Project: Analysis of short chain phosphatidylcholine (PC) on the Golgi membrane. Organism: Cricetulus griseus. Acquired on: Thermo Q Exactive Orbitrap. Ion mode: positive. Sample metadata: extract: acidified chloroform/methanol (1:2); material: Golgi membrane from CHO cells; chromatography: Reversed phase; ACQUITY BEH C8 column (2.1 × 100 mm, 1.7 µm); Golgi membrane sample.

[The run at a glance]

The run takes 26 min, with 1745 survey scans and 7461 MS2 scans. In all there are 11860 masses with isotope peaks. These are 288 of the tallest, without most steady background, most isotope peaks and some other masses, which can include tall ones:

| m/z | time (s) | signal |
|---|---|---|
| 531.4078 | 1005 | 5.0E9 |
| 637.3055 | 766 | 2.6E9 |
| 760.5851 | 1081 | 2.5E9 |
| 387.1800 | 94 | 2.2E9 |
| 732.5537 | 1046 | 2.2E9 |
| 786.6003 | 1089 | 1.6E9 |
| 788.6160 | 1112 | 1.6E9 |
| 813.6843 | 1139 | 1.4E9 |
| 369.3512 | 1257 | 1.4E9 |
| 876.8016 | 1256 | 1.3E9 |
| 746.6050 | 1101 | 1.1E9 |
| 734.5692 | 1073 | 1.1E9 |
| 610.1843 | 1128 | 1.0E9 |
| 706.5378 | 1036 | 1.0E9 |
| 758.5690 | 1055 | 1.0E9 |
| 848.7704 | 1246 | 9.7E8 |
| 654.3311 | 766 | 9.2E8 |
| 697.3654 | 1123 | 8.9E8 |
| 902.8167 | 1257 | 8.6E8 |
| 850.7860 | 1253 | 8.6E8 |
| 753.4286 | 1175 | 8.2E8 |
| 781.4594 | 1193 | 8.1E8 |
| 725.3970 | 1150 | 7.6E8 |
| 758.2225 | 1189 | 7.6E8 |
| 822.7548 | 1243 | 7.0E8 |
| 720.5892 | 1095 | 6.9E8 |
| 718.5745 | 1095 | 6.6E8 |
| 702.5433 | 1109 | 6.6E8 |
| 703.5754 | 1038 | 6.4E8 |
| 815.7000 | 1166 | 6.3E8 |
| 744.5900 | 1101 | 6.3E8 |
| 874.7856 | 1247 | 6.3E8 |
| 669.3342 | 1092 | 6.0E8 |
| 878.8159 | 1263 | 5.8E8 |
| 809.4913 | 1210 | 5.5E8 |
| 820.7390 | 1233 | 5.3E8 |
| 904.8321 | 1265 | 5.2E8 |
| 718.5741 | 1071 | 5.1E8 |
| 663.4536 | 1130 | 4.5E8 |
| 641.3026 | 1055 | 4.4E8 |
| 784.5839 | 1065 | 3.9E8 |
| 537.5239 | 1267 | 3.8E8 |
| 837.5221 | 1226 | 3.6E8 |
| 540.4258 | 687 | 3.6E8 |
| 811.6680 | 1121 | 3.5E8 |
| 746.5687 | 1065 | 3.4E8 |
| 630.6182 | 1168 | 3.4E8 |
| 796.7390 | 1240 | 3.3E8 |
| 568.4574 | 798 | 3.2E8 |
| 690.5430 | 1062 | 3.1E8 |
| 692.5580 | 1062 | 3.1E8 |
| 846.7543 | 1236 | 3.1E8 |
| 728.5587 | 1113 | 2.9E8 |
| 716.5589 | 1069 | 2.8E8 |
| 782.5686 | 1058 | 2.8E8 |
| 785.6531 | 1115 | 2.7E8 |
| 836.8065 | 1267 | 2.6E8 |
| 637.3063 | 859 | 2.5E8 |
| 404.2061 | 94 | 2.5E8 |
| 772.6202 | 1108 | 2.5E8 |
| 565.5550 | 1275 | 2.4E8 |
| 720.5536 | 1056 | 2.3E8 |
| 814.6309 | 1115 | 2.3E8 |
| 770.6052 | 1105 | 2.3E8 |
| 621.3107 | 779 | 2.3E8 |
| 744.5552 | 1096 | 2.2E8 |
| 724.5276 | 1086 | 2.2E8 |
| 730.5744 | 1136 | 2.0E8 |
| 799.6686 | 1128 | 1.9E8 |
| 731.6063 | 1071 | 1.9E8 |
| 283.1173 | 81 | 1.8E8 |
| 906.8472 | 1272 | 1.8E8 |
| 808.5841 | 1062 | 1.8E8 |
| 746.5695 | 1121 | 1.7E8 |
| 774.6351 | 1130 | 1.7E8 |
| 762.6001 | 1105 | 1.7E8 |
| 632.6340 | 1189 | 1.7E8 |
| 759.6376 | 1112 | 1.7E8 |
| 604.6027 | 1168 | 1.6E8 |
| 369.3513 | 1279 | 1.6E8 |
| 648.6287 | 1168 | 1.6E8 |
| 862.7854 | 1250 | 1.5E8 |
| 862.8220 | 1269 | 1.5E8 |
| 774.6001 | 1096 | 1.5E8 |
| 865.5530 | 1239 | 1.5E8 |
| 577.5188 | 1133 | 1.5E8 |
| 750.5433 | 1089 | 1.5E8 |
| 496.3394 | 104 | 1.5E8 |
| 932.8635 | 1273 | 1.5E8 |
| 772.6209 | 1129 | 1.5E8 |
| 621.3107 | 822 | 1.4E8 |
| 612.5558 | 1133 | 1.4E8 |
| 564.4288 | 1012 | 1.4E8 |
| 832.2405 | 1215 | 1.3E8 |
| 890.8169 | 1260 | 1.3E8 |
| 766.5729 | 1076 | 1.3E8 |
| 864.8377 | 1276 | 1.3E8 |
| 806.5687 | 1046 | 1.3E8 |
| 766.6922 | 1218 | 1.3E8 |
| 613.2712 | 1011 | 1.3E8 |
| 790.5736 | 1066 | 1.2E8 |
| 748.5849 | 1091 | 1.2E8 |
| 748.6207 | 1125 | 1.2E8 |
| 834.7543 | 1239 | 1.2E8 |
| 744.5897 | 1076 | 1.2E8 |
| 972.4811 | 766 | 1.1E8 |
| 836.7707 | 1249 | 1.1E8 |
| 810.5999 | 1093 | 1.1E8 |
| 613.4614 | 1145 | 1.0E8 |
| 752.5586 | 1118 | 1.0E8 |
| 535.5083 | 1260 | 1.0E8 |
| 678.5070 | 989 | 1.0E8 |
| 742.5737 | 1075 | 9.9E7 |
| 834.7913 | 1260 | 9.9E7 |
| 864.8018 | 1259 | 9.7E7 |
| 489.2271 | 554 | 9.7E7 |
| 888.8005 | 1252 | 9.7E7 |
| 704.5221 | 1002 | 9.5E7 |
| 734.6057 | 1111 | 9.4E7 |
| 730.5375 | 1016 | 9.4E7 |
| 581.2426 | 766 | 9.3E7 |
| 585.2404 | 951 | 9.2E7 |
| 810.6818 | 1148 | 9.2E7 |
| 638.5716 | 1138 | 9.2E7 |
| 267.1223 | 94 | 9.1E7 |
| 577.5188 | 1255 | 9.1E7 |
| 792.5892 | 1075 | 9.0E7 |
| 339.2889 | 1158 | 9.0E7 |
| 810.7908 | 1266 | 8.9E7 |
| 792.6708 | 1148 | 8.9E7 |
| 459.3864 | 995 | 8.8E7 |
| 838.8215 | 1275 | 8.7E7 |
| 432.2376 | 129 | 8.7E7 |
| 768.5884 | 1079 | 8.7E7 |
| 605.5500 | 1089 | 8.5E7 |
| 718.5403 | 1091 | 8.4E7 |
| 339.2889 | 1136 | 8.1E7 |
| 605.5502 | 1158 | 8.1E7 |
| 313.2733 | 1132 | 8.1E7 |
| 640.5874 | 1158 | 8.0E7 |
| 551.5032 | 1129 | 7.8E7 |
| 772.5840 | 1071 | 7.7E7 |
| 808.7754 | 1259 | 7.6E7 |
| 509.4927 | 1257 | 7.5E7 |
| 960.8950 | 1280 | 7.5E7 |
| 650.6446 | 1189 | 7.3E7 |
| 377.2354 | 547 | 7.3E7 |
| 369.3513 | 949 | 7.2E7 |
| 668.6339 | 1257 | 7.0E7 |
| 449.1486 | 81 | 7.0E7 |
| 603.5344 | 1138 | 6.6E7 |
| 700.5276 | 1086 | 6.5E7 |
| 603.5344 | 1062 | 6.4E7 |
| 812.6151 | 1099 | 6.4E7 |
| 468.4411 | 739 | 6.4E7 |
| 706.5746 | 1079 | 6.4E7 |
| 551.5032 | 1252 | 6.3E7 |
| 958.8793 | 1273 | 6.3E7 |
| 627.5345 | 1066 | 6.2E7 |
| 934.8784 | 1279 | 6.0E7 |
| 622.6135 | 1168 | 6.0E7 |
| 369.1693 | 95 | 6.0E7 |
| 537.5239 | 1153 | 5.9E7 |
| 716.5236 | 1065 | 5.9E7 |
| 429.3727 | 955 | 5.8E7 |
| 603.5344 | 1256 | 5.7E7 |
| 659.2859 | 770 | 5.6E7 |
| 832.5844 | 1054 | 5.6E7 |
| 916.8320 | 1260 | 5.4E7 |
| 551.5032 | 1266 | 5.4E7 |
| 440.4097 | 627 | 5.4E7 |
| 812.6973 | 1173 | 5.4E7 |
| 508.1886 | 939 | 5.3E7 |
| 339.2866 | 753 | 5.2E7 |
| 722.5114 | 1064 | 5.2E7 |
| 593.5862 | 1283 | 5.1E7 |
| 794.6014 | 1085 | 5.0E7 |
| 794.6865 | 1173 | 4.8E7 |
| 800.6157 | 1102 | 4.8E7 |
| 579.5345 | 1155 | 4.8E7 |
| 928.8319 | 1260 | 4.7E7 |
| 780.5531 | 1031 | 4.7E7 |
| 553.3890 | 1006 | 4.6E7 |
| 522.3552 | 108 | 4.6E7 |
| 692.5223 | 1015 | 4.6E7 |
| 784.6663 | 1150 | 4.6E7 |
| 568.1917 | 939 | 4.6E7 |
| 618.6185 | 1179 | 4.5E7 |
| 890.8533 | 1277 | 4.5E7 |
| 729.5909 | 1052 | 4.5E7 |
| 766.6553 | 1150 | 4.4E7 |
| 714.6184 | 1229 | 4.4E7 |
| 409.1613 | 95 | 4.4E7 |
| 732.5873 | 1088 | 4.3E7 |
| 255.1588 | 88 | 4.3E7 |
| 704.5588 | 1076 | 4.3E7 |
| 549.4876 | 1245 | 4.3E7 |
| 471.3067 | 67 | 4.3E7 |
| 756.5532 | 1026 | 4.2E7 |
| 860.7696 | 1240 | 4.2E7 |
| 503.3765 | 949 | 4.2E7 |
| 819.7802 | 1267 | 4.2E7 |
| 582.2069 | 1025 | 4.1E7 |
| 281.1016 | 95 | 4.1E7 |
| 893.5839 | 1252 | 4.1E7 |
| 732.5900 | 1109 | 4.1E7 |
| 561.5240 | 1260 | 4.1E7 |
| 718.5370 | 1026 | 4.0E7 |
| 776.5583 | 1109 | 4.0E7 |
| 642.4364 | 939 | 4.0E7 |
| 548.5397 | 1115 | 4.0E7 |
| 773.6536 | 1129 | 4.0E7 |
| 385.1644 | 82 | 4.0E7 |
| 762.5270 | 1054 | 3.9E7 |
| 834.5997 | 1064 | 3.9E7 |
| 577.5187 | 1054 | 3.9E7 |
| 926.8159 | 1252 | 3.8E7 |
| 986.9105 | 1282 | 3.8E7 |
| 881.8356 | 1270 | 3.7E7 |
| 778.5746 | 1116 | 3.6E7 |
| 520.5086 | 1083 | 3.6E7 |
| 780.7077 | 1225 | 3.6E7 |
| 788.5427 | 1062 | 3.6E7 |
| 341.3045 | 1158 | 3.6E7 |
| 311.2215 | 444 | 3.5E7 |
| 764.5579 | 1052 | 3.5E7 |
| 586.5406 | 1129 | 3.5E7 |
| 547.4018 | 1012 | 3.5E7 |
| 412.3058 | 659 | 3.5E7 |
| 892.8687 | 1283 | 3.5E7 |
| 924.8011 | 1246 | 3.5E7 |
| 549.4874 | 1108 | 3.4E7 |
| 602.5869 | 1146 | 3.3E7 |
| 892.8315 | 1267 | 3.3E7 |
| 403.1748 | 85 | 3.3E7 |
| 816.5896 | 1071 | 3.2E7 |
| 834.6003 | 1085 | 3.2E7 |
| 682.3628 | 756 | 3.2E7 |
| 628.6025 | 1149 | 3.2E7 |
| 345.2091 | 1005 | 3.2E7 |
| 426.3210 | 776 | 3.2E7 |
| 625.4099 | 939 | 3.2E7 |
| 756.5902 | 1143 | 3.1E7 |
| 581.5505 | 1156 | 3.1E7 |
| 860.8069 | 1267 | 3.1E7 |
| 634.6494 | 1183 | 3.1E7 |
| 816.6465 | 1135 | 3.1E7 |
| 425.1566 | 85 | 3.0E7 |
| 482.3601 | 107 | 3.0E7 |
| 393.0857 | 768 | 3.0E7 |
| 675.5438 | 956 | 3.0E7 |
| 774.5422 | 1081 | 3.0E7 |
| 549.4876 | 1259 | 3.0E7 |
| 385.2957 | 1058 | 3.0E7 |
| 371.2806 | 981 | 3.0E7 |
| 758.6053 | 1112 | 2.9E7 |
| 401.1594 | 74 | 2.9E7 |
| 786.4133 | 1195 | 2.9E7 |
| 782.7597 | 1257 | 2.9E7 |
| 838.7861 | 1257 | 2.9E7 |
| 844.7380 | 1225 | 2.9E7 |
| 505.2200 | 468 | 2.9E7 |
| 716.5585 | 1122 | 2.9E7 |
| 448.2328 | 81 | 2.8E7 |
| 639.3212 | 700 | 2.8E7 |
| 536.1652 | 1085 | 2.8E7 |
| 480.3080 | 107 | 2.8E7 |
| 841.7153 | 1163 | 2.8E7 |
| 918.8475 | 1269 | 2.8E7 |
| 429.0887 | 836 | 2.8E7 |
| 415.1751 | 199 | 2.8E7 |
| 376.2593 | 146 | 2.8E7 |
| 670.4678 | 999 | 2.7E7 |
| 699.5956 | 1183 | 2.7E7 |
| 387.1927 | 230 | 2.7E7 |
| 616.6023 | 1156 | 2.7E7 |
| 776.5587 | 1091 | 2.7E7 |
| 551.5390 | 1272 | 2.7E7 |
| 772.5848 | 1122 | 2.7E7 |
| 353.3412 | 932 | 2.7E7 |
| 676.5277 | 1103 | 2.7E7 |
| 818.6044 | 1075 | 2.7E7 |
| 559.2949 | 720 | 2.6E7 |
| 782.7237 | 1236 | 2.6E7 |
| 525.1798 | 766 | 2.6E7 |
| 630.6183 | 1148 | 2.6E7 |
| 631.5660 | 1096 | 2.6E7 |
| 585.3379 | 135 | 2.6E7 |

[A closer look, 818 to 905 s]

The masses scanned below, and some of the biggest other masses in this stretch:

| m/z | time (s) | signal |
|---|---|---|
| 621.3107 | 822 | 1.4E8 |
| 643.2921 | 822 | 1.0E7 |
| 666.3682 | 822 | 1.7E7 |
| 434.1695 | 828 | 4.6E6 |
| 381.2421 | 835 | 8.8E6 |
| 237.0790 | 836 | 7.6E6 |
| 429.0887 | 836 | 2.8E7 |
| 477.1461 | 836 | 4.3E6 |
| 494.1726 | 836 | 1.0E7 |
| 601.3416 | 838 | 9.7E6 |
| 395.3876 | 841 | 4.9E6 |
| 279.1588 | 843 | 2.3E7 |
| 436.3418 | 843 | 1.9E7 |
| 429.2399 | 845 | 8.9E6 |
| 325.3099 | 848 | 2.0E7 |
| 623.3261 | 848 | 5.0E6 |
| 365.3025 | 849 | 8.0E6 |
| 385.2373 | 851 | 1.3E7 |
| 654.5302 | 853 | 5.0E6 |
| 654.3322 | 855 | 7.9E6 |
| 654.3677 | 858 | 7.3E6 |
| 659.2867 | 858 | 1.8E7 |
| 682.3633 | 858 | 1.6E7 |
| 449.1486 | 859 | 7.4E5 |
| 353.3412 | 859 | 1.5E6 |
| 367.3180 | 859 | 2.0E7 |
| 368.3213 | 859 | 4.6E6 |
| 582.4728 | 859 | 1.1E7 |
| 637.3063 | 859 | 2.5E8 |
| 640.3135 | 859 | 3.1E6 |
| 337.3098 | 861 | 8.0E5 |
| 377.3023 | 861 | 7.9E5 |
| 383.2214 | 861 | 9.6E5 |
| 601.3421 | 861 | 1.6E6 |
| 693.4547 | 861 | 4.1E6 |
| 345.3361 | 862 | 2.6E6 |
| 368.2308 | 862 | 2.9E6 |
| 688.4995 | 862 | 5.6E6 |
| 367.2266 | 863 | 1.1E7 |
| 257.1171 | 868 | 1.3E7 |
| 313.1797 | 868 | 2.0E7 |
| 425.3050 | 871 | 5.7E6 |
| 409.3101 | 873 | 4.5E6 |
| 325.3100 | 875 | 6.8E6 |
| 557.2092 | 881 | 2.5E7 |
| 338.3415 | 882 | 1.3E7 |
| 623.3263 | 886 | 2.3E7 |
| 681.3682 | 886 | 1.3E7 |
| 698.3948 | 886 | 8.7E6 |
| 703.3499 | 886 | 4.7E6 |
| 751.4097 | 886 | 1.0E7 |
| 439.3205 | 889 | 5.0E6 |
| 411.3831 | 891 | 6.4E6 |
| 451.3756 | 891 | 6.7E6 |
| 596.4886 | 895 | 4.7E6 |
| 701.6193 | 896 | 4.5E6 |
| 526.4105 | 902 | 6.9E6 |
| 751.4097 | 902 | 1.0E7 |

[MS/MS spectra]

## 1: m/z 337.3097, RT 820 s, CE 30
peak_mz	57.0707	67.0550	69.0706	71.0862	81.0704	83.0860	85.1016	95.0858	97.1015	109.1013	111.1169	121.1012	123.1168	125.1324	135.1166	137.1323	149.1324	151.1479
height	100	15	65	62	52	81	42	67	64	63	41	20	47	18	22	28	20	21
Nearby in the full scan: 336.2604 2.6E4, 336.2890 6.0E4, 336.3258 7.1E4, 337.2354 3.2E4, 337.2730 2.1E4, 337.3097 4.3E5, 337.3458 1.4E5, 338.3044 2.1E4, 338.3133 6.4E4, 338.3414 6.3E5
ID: Ion formula C22H41O2+; adduct and structure open. Estimated probability 1.00.
Annotated peaks:
- 57.0707 = C4H9+
- 67.0550 = C5H7+
- 69.0706 = C5H9+
- 71.0862 = C5H11+
- 81.0704 = C6H9+
- 83.0860 = C6H11+
- 85.1016 = C6H13+
- 95.0858 = C7H11+
- 97.1015 = C7H13+
- 109.1013 = C8H13+
- 111.1169 = C8H15+
- 121.1012 = C9H13+
- 125.1324 = C9H17+
- 135.1166 = C10H15+
- 137.1323 = C10H17+
- 149.1324 = C11H17+
- 151.1479 = C11H19+

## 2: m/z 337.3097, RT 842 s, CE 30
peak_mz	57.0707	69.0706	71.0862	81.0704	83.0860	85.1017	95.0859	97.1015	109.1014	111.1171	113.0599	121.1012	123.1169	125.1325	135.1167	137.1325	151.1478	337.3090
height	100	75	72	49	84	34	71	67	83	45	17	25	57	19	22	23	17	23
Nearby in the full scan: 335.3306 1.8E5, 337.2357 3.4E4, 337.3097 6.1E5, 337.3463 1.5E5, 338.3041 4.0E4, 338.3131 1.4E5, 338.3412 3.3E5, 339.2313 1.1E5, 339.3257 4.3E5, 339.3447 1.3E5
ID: Ion formula C22H41O2+; adduct and structure open. Estimated probability 1.00.
Annotated peaks:
- 57.0707 = C4H9+
- 69.0706 = C5H9+
- 71.0862 = C5H11+
- 81.0704 = C6H9+
- 83.0860 = C6H11+
- 85.1017 = C6H13+
- 95.0859 = C7H11+
- 97.1015 = C7H13+
- 109.1014 = C8H13+
- 111.1171 = C8H15+
- 113.0599 = C6H9O2+
- 121.1012 = C9H13+
- 125.1325 = C9H17+
- 135.1167 = C10H15+
- 137.1325 = C10H17+
- 151.1478 = C11H19+
- 337.3090 = C22H41O2+ precursor

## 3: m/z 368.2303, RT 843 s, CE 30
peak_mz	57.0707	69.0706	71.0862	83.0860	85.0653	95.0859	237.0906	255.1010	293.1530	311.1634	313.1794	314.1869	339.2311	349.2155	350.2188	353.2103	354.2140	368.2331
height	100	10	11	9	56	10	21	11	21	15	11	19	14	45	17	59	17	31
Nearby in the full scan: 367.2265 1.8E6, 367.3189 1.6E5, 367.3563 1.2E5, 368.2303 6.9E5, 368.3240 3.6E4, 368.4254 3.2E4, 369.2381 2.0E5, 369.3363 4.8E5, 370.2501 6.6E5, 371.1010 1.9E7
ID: C24H31O3+; most likely C24H30O3 as [M+H]+. No structure assigned. The selected precursor is its M+1 isotope peak. Estimated probability 0.75.

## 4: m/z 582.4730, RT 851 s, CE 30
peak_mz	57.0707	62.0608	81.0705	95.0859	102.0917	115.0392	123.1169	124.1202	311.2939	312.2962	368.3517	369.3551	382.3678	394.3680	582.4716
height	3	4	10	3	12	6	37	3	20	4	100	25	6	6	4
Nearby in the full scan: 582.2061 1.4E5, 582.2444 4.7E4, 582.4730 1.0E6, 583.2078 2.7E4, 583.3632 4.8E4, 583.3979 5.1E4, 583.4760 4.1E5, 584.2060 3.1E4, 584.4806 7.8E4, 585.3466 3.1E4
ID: Ion formula C34H64NO6+; adduct and structure open. Estimated probability 0.93.
Annotated peaks:
- 81.0705 = C6H9+
- 102.0917 = C5H12NO+
- 115.0392 = C5H7O3+
- 311.2939 = C20H39O2+
- 368.3517 = C23H46NO2+
- 382.3678 = C24H48NO2+
- 394.3680 = C25H48NO2+
- 582.4716 = C34H64NO6+ precursor

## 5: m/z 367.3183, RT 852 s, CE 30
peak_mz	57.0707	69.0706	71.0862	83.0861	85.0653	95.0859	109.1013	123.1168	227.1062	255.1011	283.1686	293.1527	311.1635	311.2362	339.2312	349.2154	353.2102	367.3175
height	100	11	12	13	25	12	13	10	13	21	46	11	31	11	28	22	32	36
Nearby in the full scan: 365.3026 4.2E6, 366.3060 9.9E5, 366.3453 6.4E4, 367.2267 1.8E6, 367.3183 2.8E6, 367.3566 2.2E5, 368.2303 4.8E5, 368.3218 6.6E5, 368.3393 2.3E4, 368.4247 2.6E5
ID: Ion formula C21H44NaO3+; adduct and structure open. Another ion of the same compound would help confirm this.

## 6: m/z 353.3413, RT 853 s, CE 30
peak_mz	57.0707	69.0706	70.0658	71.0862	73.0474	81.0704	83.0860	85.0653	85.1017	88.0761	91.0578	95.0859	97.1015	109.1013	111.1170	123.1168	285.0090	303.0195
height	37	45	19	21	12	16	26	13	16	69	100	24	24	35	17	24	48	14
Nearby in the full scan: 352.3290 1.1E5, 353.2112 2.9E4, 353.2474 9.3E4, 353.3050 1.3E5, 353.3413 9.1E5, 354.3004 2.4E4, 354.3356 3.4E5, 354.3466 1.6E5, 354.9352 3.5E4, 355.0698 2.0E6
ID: Small ions: 111.1170 C8H15+, 109.1013 C8H13+, 97.1015 C7H13+, 95.0859 C7H11+, 88.0761 C4H10NO+, 85.1017 C6H13+, 85.0653 C5H9O+, 83.0860 C6H11+, 81.0704 C6H9+, 71.0862 C5H11+, 70.0658 C4H8N+, 69.0706 C5H9+. Commonly read as 70.0658 (proline immonium), though other structures fit.

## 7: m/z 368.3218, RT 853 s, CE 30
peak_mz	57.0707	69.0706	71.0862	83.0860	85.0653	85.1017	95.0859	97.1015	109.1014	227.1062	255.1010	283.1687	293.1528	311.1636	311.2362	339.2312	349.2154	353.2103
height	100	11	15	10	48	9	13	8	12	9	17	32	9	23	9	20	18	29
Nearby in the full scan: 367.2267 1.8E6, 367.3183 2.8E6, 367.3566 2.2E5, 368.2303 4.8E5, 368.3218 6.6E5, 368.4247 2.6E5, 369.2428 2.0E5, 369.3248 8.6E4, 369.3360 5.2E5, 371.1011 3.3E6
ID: Small ions: 109.1014 C8H13+, 97.1015 C7H13+, 95.0859 C7H11+, 85.1017 C6H13+, 85.0653 C5H9O+, 83.0860 C6H11+, 71.0862 C5H11+, 69.0706 C5H9+. The spectrum may be mixed.

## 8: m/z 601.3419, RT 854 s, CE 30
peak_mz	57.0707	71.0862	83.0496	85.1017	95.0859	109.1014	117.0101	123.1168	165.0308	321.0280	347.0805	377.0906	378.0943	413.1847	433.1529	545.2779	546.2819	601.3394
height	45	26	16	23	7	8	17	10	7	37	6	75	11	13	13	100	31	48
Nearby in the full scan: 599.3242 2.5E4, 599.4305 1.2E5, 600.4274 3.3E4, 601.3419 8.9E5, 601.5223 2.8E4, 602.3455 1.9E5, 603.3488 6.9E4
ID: Small ions: 109.1014 C8H13+, 95.0859 C7H11+, 85.1017 C6H13+, 83.0496 C5H7O+, 71.0862 C5H11+.

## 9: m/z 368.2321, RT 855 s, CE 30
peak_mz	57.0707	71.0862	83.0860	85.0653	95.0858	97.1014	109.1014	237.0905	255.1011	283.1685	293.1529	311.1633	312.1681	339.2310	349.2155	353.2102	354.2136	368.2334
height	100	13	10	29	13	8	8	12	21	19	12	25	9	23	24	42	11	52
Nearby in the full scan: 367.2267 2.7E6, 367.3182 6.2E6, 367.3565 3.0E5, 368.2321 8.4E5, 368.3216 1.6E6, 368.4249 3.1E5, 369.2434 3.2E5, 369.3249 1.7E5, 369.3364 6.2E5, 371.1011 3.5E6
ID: Small ions: 109.1014 C8H13+, 97.1014 C7H13+, 95.0858 C7H11+, 85.0653 C5H9O+, 83.0860 C6H11+, 71.0862 C5H11+. The spectrum may be mixed.

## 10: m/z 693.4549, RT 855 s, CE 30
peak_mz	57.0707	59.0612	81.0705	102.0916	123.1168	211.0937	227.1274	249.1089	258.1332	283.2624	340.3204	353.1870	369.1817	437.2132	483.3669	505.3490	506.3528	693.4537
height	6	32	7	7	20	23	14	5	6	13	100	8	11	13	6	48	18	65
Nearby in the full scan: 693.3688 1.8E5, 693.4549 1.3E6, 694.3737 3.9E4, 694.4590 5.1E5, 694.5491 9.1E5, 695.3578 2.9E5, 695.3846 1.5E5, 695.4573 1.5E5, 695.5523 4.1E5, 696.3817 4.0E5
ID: Ion formula C37H66NaO10+; adduct and structure open. Another ion of the same compound would help confirm this.

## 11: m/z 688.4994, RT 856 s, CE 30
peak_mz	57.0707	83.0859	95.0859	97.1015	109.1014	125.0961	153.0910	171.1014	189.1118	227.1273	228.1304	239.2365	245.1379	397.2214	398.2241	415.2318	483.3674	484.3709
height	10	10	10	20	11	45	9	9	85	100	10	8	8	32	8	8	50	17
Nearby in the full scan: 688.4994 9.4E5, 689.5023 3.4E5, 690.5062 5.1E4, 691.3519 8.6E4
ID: Best ion formula, uncertain: C37H70NO10+.
Annotated peaks:
- 57.0707 = C4H9+
- 83.0859 = C6H11+
- 95.0859 = C7H11+
- 97.1015 = C7H13+
- 109.1014 = C8H13+
- 125.0961 = C8H13O+
- 153.0910 = C9H13O2+
- 171.1014 = C9H15O3+
- 189.1118 = C9H17O4+
- 227.1273 = C12H19O4+
- 239.2365 = C16H31O+
- 245.1379 = C12H21O5+
- 483.3674 = C28H51O6+

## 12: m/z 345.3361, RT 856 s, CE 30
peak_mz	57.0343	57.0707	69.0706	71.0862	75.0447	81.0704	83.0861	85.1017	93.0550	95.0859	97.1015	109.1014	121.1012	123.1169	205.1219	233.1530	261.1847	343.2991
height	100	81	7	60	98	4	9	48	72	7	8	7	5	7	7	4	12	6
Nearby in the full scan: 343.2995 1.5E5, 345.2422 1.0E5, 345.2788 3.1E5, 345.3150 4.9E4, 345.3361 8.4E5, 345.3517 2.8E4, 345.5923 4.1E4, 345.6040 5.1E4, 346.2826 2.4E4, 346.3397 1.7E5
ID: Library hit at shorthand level: MG O-18:0 | C21H44O3 | [M+H]+.
Annotated peaks:
- 57.0343 = C3H5O+
- 57.0707 = C4H9+
- 69.0706 = C5H9+
- 71.0862 = C5H11+
- 75.0447 = C3H7O2+
- 81.0704 = C6H9+
- 83.0861 = C6H11+
- 85.1017 = C6H13+
- 93.0550 = C3H9O3+
- 95.0859 = C7H11+
- 97.1015 = C7H13+
- 109.1014 = C8H13+
- 121.1012 = C9H13+

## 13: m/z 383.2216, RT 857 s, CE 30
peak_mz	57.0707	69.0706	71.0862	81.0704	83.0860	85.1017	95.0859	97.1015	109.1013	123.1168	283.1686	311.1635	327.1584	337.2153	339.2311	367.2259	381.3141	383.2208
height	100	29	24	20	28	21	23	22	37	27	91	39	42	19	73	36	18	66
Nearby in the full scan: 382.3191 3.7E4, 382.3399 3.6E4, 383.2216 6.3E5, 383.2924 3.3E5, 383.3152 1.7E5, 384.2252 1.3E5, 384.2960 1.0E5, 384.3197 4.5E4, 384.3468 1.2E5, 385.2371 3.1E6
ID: Ion formula C24H31O4+; adduct and structure open. Estimated probability 0.90.
Annotated peaks:
- 57.0707 = C4H9+
- 69.0706 = C5H9+
- 71.0862 = C5H11+
- 81.0704 = C6H9+
- 83.0860 = C6H11+
- 85.1017 = C6H13+
- 95.0859 = C7H11+
- 97.1015 = C7H13+
- 109.1013 = C8H13+
- 383.2208 = C24H31O4+ precursor

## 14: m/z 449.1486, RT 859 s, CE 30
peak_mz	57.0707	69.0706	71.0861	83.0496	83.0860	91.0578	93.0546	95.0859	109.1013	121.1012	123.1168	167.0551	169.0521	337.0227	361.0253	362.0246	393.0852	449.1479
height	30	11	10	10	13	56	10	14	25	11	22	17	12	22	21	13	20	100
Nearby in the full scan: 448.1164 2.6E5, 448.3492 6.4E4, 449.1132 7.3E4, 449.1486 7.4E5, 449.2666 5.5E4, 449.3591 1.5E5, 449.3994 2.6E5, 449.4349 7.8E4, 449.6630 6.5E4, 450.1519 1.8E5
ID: Small ions: 121.1012 C9H13+, 109.1013 C8H13+, 95.0859 C7H11+, 93.0546 C3H9O3+, 83.0860 C6H11+, 83.0496 C5H7O+, 71.0861 C5H11+, 69.0706 C5H9+. The spectrum may be mixed.

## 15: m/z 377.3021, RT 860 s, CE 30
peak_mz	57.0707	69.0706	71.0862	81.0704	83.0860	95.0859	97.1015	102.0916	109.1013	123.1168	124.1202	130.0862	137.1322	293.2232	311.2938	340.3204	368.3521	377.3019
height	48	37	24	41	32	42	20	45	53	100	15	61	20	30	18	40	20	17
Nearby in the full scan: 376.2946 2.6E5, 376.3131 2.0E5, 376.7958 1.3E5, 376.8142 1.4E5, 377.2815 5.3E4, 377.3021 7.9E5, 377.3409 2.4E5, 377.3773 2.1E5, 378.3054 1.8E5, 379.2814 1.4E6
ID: Small ions: 137.1322 C10H17+, 130.0862 C6H12NO2+, 109.1013 C8H13+, 102.0916 C5H12NO+, 97.1015 C7H13+, 95.0859 C7H11+, 83.0860 C6H11+, 81.0704 C6H9+, 71.0862 C5H11+, 69.0706 C5H9+. Ranked ion formulas (unconfirmed): C19H41N2O5+ 0.08.

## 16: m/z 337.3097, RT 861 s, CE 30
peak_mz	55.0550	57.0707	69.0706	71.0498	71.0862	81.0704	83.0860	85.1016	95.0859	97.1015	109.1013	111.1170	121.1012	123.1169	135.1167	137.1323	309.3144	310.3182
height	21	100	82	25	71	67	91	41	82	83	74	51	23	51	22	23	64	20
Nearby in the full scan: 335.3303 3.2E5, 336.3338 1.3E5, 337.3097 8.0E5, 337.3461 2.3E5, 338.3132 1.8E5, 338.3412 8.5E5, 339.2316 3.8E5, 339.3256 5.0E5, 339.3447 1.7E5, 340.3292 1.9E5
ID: Ion formula C22H41O2+; adduct and structure open. Estimated probability 1.00.
Annotated peaks:
- 55.0550 = C4H7+
- 57.0707 = C4H9+
- 69.0706 = C5H9+
- 71.0498 = C4H7O+
- 71.0862 = C5H11+
- 81.0704 = C6H9+
- 83.0860 = C6H11+
- 85.1016 = C6H13+
- 95.0859 = C7H11+
- 97.1015 = C7H13+
- 109.1013 = C8H13+
- 111.1170 = C8H15+
- 121.1012 = C9H13+
- 135.1167 = C10H15+
- 137.1323 = C10H17+

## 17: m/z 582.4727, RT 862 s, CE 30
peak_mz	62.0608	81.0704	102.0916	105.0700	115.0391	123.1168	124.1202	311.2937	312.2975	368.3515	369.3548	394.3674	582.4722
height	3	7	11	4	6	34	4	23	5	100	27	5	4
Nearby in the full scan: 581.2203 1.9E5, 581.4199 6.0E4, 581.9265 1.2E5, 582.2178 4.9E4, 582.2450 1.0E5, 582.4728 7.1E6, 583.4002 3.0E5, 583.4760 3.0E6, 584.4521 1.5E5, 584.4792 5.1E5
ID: Ion formula C34H64NO6+; adduct and structure open.

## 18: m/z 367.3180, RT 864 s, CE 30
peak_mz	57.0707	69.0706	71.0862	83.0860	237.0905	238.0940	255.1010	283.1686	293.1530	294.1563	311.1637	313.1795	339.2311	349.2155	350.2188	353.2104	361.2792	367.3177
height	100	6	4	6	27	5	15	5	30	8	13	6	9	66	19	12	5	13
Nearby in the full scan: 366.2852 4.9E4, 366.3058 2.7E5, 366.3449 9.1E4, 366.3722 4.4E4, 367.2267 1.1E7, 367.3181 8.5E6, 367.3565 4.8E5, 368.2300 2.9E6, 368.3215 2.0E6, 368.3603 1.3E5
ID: Appears at about the same time as scan 12, and together they fit one molecule, C21H44O3, as [M+H]+ there and [M+Na]+ here. So this ion is probably C21H44NaO3+.

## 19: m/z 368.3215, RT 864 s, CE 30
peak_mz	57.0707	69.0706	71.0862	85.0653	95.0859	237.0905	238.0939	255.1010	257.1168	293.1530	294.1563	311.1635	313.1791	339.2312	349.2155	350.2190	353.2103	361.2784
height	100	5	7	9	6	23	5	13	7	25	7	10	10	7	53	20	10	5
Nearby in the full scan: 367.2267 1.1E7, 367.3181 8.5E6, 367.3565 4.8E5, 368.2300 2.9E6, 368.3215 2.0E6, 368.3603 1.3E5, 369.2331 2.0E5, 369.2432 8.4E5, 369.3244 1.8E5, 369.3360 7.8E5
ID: Small ions: 95.0859 C7H11+, 85.0653 C5H9O+, 71.0862 C5H11+, 69.0706 C5H9+. The spectrum may be mixed.

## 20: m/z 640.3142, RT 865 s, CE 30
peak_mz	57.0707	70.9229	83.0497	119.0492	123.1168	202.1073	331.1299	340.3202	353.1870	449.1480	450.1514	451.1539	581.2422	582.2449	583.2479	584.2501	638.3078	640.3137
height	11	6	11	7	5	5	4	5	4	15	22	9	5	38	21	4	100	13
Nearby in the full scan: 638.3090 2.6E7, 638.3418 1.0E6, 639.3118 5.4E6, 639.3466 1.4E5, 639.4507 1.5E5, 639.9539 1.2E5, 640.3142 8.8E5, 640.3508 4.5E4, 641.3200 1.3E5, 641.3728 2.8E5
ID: Small ions: 83.0497 C5H7O+.

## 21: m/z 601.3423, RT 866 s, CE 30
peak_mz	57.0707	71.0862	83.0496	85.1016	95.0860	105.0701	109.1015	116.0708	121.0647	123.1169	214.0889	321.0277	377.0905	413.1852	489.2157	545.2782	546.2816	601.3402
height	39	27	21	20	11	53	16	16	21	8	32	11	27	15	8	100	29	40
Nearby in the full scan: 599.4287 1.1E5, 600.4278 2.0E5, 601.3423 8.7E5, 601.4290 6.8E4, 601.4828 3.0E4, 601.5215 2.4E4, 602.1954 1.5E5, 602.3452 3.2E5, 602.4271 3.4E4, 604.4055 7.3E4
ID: Small ions: 121.0647 C8H9O+, 116.0708 C5H10NO2+, 109.1015 C8H13+, 105.0701 C8H9+, 95.0860 C7H11+, 85.1016 C6H13+, 83.0496 C5H7O+, 71.0862 C5H11+.

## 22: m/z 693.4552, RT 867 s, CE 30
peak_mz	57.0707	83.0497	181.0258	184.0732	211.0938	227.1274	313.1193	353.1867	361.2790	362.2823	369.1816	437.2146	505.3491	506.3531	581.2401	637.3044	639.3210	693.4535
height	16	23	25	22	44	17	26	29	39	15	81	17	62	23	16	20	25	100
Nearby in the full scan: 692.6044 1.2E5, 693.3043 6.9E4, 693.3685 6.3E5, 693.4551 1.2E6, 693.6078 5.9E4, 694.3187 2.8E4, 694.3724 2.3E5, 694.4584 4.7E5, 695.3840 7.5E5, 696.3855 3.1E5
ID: Ion formula C37H66NaO10+; adduct and structure open. Another ion of the same compound would help confirm this. Estimated probability 0.98.
Annotated peaks:
- 57.0707 = C4H9+
- 83.0497 = C5H7O+
- 211.0938 = C9H16NaO4+
- 227.1274 = C12H19O4+
- 437.2146 = C21H34NaO8+
- 505.3491 = C28H50NaO6+
- 693.4535 = C37H66NaO10+ precursor

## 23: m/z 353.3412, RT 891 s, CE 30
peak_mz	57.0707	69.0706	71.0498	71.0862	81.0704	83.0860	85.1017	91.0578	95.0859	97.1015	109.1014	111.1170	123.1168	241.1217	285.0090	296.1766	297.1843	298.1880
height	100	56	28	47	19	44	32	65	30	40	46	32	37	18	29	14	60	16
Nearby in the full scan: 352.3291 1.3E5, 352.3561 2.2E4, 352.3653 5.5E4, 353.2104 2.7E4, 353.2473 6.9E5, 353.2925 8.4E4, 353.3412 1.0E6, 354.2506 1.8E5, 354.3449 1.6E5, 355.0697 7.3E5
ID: Ion formula C23H45O2+; adduct and structure open. Estimated probability 0.99.
Annotated peaks:
- 57.0707 = C4H9+
- 69.0706 = C5H9+
- 71.0498 = C4H7O+
- 71.0862 = C5H11+
- 81.0704 = C6H9+
- 83.0860 = C6H11+
- 85.1017 = C6H13+
- 95.0859 = C7H11+
- 97.1015 = C7H13+
- 109.1014 = C8H13+
- 111.1170 = C8H15+

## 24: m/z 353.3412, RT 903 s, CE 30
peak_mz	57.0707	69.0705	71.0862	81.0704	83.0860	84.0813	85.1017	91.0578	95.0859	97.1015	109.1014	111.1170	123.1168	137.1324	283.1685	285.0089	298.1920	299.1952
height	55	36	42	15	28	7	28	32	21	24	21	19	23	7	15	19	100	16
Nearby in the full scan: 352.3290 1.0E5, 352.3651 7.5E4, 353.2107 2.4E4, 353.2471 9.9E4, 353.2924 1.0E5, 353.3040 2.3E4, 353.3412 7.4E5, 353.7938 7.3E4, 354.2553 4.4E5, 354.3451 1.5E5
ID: Ion formula C23H45O2+; adduct and structure open. Estimated probability 0.99.
Annotated peaks:
- 57.0707 = C4H9+
- 69.0705 = C5H9+
- 71.0862 = C5H11+
- 81.0704 = C6H9+
- 83.0860 = C6H11+
- 85.1017 = C6H13+
- 95.0859 = C7H11+
- 97.1015 = C7H13+
- 109.1014 = C8H13+
- 111.1170 = C8H15+
- 137.1324 = C10H17+

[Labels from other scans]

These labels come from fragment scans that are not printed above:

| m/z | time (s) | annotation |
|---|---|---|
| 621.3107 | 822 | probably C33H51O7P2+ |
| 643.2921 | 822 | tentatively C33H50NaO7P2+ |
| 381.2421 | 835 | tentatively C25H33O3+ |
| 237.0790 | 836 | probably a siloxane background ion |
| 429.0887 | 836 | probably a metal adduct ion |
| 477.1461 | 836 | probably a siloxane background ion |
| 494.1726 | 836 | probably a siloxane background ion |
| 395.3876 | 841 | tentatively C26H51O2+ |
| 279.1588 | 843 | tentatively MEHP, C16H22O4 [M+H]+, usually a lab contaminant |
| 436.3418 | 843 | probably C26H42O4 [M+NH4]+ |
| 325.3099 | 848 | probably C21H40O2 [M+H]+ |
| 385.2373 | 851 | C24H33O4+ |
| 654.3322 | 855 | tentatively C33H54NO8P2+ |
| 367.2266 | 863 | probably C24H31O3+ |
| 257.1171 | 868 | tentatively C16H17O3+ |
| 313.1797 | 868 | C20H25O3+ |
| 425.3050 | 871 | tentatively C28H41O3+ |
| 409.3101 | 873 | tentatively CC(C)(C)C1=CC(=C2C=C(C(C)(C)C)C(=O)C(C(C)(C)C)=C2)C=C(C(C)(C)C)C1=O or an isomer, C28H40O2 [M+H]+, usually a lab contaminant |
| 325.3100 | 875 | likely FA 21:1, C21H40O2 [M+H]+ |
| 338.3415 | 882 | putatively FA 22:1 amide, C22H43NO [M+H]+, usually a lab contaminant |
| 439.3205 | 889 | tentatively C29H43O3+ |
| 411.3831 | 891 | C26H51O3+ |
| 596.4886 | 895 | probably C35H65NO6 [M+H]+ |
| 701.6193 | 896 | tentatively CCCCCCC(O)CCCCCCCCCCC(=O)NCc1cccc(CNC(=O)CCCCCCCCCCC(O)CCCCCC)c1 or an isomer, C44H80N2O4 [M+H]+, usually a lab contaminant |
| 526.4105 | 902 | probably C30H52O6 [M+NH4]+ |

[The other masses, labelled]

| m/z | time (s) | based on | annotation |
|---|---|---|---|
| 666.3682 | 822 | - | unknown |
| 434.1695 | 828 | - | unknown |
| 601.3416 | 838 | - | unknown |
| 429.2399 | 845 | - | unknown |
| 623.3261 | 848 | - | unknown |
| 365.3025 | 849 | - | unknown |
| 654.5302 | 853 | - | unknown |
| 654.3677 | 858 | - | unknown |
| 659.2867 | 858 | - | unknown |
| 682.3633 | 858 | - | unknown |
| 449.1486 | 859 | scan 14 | unknown |
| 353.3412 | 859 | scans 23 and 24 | C23H45O2+ |
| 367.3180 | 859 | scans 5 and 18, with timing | probably [M+Na]+ of the molecule that gives 345.3361 (putatively MG O-18:0) |
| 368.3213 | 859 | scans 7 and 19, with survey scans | probably an isotope peak of 367.3180 |
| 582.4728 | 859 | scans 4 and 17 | C34H64NO6+ |
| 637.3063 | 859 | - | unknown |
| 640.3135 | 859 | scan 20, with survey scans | probably an isotope peak of 637.3063 |
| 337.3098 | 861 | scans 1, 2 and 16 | C22H41O2+ |
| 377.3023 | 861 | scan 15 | unknown |
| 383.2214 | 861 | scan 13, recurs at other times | C24H31O4+ (perhaps background, or a peak's tail) |
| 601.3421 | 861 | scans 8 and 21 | unknown |
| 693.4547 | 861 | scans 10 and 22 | probably C37H66NaO10+ |
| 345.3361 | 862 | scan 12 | putatively MG O-18:0, C21H44O3 [M+H]+ |
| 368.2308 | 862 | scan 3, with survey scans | probably an isotope peak of 367.2266 |
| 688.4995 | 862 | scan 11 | tentatively C37H70NO10+ |
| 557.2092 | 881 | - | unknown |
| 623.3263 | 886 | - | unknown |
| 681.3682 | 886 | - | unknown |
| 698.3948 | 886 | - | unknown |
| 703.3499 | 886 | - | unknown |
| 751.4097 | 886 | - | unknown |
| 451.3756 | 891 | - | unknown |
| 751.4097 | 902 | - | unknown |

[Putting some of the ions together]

- At 862 s, 2 masses probably come from one molecule, putatively MG O-18:0 (C21H44O3): 345.3361 [M+H]+ and 367.3180 [M+Na]+.